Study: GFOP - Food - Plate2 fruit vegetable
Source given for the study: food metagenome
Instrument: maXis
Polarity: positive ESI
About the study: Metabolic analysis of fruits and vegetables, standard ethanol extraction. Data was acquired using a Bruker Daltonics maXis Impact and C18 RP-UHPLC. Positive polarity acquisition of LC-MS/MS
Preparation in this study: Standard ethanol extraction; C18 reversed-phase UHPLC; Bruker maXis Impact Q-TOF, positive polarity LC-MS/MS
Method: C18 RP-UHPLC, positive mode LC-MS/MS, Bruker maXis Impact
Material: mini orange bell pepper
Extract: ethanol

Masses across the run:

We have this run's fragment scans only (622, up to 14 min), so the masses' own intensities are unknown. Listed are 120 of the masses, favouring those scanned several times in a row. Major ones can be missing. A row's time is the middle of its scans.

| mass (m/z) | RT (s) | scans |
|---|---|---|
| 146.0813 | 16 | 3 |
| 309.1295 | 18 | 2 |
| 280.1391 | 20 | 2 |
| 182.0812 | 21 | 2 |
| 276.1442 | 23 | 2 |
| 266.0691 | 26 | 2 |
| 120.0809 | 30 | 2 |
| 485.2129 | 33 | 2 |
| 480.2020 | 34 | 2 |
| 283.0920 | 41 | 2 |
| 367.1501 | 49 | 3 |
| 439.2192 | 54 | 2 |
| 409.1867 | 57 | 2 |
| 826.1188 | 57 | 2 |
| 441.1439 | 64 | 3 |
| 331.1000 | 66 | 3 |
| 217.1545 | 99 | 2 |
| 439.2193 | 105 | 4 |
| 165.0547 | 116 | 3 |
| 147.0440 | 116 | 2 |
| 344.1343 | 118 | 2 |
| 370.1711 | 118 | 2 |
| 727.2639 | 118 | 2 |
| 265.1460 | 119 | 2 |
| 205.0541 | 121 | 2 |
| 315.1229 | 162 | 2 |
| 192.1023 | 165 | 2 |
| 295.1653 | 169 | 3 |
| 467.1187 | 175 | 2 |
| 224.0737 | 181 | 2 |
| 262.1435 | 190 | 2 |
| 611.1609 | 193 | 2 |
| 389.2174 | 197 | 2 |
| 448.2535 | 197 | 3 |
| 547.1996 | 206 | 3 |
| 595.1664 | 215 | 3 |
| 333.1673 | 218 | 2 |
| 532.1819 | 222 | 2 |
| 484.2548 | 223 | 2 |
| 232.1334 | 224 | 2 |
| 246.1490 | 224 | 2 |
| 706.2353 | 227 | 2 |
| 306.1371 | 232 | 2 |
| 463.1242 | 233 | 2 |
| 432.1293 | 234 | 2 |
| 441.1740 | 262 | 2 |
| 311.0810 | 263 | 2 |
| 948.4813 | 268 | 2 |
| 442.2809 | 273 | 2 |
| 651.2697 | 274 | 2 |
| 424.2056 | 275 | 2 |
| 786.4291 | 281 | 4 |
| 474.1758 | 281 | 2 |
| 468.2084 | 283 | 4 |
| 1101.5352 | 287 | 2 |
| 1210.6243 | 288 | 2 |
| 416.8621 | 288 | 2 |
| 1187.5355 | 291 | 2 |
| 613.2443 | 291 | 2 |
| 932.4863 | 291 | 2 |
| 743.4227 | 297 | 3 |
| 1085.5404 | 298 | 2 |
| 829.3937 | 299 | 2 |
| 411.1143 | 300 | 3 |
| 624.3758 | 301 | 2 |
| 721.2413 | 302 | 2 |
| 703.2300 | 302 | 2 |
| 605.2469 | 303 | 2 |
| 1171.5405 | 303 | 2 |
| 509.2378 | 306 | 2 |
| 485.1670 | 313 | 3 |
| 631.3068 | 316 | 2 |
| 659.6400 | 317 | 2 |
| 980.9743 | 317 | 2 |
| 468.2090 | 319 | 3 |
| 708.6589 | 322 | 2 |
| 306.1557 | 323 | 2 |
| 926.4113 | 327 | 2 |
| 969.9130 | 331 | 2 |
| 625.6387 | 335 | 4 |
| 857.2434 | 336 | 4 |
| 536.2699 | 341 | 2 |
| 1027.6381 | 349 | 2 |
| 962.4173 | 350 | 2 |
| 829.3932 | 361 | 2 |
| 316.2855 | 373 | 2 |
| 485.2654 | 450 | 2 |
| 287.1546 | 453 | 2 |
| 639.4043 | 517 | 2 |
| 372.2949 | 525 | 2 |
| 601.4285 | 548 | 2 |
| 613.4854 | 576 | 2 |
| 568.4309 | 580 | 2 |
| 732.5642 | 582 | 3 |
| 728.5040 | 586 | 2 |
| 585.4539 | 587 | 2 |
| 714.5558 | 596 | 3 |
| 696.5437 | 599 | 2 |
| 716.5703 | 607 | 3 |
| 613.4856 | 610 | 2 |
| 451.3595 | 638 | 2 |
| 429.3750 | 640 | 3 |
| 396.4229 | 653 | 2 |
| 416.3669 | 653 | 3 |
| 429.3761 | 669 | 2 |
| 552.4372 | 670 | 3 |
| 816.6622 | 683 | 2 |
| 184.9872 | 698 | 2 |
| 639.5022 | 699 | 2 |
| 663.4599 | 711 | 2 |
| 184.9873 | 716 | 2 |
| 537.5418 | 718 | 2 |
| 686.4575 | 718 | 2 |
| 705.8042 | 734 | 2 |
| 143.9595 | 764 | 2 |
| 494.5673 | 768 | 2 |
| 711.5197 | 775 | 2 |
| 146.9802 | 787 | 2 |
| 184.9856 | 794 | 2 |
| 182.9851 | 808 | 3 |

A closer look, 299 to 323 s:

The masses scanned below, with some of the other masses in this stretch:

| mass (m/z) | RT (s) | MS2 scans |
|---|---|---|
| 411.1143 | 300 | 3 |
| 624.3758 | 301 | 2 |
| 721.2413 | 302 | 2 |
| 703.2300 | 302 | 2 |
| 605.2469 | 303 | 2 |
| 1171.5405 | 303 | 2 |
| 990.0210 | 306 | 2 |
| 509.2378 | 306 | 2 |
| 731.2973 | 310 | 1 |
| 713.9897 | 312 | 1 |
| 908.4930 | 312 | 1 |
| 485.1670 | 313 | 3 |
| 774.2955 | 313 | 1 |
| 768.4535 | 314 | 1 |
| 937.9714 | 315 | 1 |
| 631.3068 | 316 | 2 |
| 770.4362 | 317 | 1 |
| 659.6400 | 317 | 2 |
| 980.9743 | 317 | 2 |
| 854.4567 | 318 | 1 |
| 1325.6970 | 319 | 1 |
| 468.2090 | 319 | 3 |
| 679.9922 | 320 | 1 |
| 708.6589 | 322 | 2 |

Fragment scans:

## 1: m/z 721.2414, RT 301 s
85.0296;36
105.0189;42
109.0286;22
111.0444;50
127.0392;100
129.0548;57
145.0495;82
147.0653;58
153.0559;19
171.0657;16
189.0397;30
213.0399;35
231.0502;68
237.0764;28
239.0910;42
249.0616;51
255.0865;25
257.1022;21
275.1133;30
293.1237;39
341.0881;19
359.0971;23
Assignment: Ion C27H45O22+, likely [M+H]+ of C27H44O22; structure open. Confidence 0.92. Likely class: Organooxygen compounds.

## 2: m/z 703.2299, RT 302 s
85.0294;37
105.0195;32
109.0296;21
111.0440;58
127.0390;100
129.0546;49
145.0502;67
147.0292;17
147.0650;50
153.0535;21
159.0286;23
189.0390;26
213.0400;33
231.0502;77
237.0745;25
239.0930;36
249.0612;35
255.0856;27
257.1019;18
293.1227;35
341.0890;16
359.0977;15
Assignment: Elutes with scan 1, and the two masses fit one molecule, C27H44O22, as [M+H]+ there and [M+H-H2O]+ here. That would make the ion C27H43O21+.

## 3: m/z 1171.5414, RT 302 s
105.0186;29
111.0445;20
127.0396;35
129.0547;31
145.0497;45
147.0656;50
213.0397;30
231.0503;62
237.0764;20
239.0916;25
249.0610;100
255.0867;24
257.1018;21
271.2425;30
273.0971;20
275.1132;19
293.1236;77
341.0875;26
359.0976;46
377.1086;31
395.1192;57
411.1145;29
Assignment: Ion formula C53H87O28+; adduct and structure open. Confidence 0.91. Likely class: Prenol lipids.

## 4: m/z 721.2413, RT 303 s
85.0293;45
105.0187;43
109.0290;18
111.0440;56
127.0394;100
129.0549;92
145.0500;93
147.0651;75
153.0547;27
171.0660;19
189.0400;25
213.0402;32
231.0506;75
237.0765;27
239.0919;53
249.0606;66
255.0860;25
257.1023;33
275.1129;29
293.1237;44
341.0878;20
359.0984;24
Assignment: Ion C27H45O22+, likely [M+H]+ of C27H44O22; structure open. Confidence 0.92. Likely class: Organooxygen compounds.

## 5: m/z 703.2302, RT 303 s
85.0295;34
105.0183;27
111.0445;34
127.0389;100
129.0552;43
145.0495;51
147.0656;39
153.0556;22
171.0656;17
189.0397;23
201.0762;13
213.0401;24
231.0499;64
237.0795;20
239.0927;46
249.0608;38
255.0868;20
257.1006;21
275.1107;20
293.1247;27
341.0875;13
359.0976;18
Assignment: Elutes with scan 1, and the two masses fit one molecule, C27H44O22, as [M+H]+ there and [M+H-H2O]+ here. So this ion is probably C27H43O21+.

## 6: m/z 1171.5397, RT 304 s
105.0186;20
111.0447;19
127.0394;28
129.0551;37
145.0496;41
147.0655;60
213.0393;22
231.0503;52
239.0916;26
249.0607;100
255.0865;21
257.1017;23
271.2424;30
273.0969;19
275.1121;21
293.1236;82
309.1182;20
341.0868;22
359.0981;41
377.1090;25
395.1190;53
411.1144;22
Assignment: Ion formula C53H87O28+; adduct and structure open. Confidence 0.91. Likely class: Prenol lipids.

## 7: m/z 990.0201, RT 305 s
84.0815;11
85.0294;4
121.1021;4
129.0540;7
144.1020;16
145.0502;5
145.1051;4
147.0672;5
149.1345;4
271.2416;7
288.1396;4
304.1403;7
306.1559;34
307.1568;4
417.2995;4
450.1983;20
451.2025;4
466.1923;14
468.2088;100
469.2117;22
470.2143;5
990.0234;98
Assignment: By mass alone: 144.1020 C7H14NO2+, 84.0815 C5H10N+.

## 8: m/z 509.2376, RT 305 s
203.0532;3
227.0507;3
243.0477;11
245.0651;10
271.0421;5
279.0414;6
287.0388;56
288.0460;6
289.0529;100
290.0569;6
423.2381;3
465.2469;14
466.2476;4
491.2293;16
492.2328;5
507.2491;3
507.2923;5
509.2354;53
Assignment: Ion C24H38NaO10+, likely [M+Na]+ of C24H38O10; structure open. Confidence 0.96.

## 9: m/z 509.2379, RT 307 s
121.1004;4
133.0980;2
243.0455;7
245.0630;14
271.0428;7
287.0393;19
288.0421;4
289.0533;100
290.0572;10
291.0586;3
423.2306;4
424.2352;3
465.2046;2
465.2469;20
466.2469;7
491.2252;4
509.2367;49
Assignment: Ion C24H38NaO10+, likely [M+Na]+ of C24H38O10; structure open. Confidence 0.97.

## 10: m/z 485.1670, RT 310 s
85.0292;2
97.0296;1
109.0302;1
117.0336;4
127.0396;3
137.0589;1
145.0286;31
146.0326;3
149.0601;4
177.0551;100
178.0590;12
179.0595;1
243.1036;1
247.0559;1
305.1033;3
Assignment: Ion formula C22H29O12+; adduct and structure open. Confidence 0.99.

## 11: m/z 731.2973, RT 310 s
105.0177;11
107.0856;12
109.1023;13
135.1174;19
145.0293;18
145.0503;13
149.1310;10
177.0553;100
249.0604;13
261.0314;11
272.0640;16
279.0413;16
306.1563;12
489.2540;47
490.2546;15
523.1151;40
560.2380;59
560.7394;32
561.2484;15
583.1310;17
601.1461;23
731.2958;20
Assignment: By mass alone: 135.1174 C10H15+, 107.0856 C8H11+.

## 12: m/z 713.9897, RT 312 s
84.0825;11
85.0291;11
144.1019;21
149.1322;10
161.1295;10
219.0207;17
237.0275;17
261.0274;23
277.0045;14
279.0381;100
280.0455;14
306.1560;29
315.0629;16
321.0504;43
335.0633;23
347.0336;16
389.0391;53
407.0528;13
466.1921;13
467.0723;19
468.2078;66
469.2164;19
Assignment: By mass alone: 149.1322 C11H17+, 85.0291 C4H5O2+.

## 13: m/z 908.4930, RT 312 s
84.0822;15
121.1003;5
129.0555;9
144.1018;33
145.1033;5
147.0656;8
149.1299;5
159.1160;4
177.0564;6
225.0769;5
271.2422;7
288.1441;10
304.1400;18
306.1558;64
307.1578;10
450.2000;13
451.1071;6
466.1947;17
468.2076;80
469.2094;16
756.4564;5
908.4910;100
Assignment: By mass alone: 147.0656 C6H11O4+, 129.0555 C6H9O3+.

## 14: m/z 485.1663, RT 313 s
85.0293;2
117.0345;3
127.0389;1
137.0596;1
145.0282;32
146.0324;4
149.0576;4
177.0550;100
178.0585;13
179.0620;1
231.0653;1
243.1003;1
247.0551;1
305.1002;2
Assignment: Ion formula C22H29O12+; adduct and structure open. Confidence 0.99.

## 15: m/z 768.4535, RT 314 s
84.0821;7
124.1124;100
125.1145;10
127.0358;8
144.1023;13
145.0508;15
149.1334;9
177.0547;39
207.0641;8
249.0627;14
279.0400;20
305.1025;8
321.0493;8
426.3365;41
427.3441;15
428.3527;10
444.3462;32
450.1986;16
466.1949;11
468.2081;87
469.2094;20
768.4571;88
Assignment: Neutral losses: C12H20O10 to 444.3462. By mass alone: 149.1334 C11H17+, 144.1023 C7H14NO2+, 124.1124 C8H14N+.

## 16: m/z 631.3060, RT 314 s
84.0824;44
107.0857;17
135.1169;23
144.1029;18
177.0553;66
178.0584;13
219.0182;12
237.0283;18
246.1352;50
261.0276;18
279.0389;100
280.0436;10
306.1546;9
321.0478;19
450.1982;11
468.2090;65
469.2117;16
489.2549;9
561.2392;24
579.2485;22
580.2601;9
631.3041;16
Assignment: By mass alone: 135.1169 C10H15+, 107.0857 C8H11+.

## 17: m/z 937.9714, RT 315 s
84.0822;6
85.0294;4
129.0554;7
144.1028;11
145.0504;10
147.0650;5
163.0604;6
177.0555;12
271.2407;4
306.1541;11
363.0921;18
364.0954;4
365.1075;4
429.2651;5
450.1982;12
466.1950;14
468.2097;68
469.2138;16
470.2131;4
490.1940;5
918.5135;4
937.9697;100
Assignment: By mass alone: 144.1028 C7H14NO2+, 129.0554 C6H9O3+.

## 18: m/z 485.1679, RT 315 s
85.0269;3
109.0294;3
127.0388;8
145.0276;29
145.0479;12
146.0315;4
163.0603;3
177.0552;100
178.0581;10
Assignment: Ion formula C22H29O12+; adduct and structure open. Confidence 0.99.

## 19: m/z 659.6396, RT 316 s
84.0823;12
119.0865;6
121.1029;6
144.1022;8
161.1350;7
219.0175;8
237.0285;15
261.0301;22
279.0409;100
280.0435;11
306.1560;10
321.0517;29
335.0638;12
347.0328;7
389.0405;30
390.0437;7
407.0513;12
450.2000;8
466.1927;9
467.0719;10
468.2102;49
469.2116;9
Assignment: By mass alone: 144.1022 C7H14NO2+.

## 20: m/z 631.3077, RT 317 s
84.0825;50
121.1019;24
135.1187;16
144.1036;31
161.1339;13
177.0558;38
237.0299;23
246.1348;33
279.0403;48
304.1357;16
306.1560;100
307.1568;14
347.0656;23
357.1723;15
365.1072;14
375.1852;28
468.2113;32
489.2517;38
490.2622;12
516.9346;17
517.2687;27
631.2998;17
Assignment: By mass alone: 121.1019 C9H13+.

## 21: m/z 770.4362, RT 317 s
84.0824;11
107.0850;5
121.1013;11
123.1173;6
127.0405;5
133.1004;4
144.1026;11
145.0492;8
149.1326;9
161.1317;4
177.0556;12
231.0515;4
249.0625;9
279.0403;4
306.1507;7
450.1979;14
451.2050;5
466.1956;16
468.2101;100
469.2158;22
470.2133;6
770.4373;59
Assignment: By mass alone: 149.1326 C11H17+, 144.1026 C7H14NO2+, 123.1173 C9H15+, 121.1013 C9H13+.

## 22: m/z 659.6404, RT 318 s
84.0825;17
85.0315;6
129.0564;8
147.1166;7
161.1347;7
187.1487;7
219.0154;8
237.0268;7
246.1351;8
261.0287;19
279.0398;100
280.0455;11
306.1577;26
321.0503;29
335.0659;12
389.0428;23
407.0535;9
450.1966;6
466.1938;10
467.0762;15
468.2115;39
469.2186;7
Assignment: By mass alone: 147.1166 C11H15+.

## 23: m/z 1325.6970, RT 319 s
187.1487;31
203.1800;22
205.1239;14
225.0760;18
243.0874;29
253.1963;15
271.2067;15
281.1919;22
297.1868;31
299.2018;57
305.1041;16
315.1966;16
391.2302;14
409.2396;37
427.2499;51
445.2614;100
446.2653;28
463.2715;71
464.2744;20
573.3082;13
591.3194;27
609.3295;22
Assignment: No confident match or formula.

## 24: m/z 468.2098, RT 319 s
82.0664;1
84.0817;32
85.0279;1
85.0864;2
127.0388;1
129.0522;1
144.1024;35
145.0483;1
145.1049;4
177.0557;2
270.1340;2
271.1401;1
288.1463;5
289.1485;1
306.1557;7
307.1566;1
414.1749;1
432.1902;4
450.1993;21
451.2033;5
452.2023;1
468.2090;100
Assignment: Neutral losses: H2O to 450.1993, 2 H2O to 432.1902, C6H12O6 to 288.1463. Best ion formula, uncertain: C19H34NO12+. Confidence 0.60.

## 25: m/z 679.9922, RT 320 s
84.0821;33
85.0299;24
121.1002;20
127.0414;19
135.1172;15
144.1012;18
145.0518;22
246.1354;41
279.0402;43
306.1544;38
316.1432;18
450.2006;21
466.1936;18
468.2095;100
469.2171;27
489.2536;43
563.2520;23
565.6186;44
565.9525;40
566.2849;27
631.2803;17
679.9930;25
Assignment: By mass alone: 135.1172 C10H15+.

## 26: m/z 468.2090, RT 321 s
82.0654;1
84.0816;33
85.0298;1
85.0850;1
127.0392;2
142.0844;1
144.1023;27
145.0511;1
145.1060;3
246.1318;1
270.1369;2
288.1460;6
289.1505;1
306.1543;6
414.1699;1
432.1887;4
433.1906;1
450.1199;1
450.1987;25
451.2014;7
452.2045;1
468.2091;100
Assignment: Neutral losses: H2O to 450.1987, 2 H2O to 432.1887, C6H12O6 to 288.1460, C12H20O10 to 144.1023. Best ion formula, uncertain: C19H34NO12+. Confidence 0.60.

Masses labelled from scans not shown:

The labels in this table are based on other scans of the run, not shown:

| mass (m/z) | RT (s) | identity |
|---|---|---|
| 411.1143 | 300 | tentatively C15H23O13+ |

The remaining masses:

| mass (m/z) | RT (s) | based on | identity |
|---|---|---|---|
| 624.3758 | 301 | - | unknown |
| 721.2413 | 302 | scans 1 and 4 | probably C27H44O22 [M+H]+ |
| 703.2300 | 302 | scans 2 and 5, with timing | probably [M+H-H2O]+ of the molecule that gives 721.2413 (C27H44O22) |
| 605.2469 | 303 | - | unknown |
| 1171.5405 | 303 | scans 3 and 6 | C53H87O28+ |
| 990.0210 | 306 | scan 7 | unknown |
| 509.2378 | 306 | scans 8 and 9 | probably C24H38O10 [M+Na]+ |
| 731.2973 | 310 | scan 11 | unknown |
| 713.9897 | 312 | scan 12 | unknown |
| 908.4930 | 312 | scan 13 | unknown |
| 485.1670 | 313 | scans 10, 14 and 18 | C22H29O12+ |
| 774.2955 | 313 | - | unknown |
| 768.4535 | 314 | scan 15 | unknown |
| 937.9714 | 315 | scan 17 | unknown |
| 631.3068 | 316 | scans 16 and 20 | unknown |
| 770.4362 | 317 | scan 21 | unknown |
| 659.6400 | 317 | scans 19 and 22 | unknown |
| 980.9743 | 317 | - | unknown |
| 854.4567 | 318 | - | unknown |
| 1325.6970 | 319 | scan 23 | unknown |
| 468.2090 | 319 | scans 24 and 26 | tentatively C19H34NO12+ |
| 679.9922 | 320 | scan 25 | unknown |
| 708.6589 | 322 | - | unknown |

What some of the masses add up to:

- At 302 s, 2 masses probably come from one molecule, C27H44O22: 721.2413 [M+H]+ and 703.2300 [M+H-H2O]+.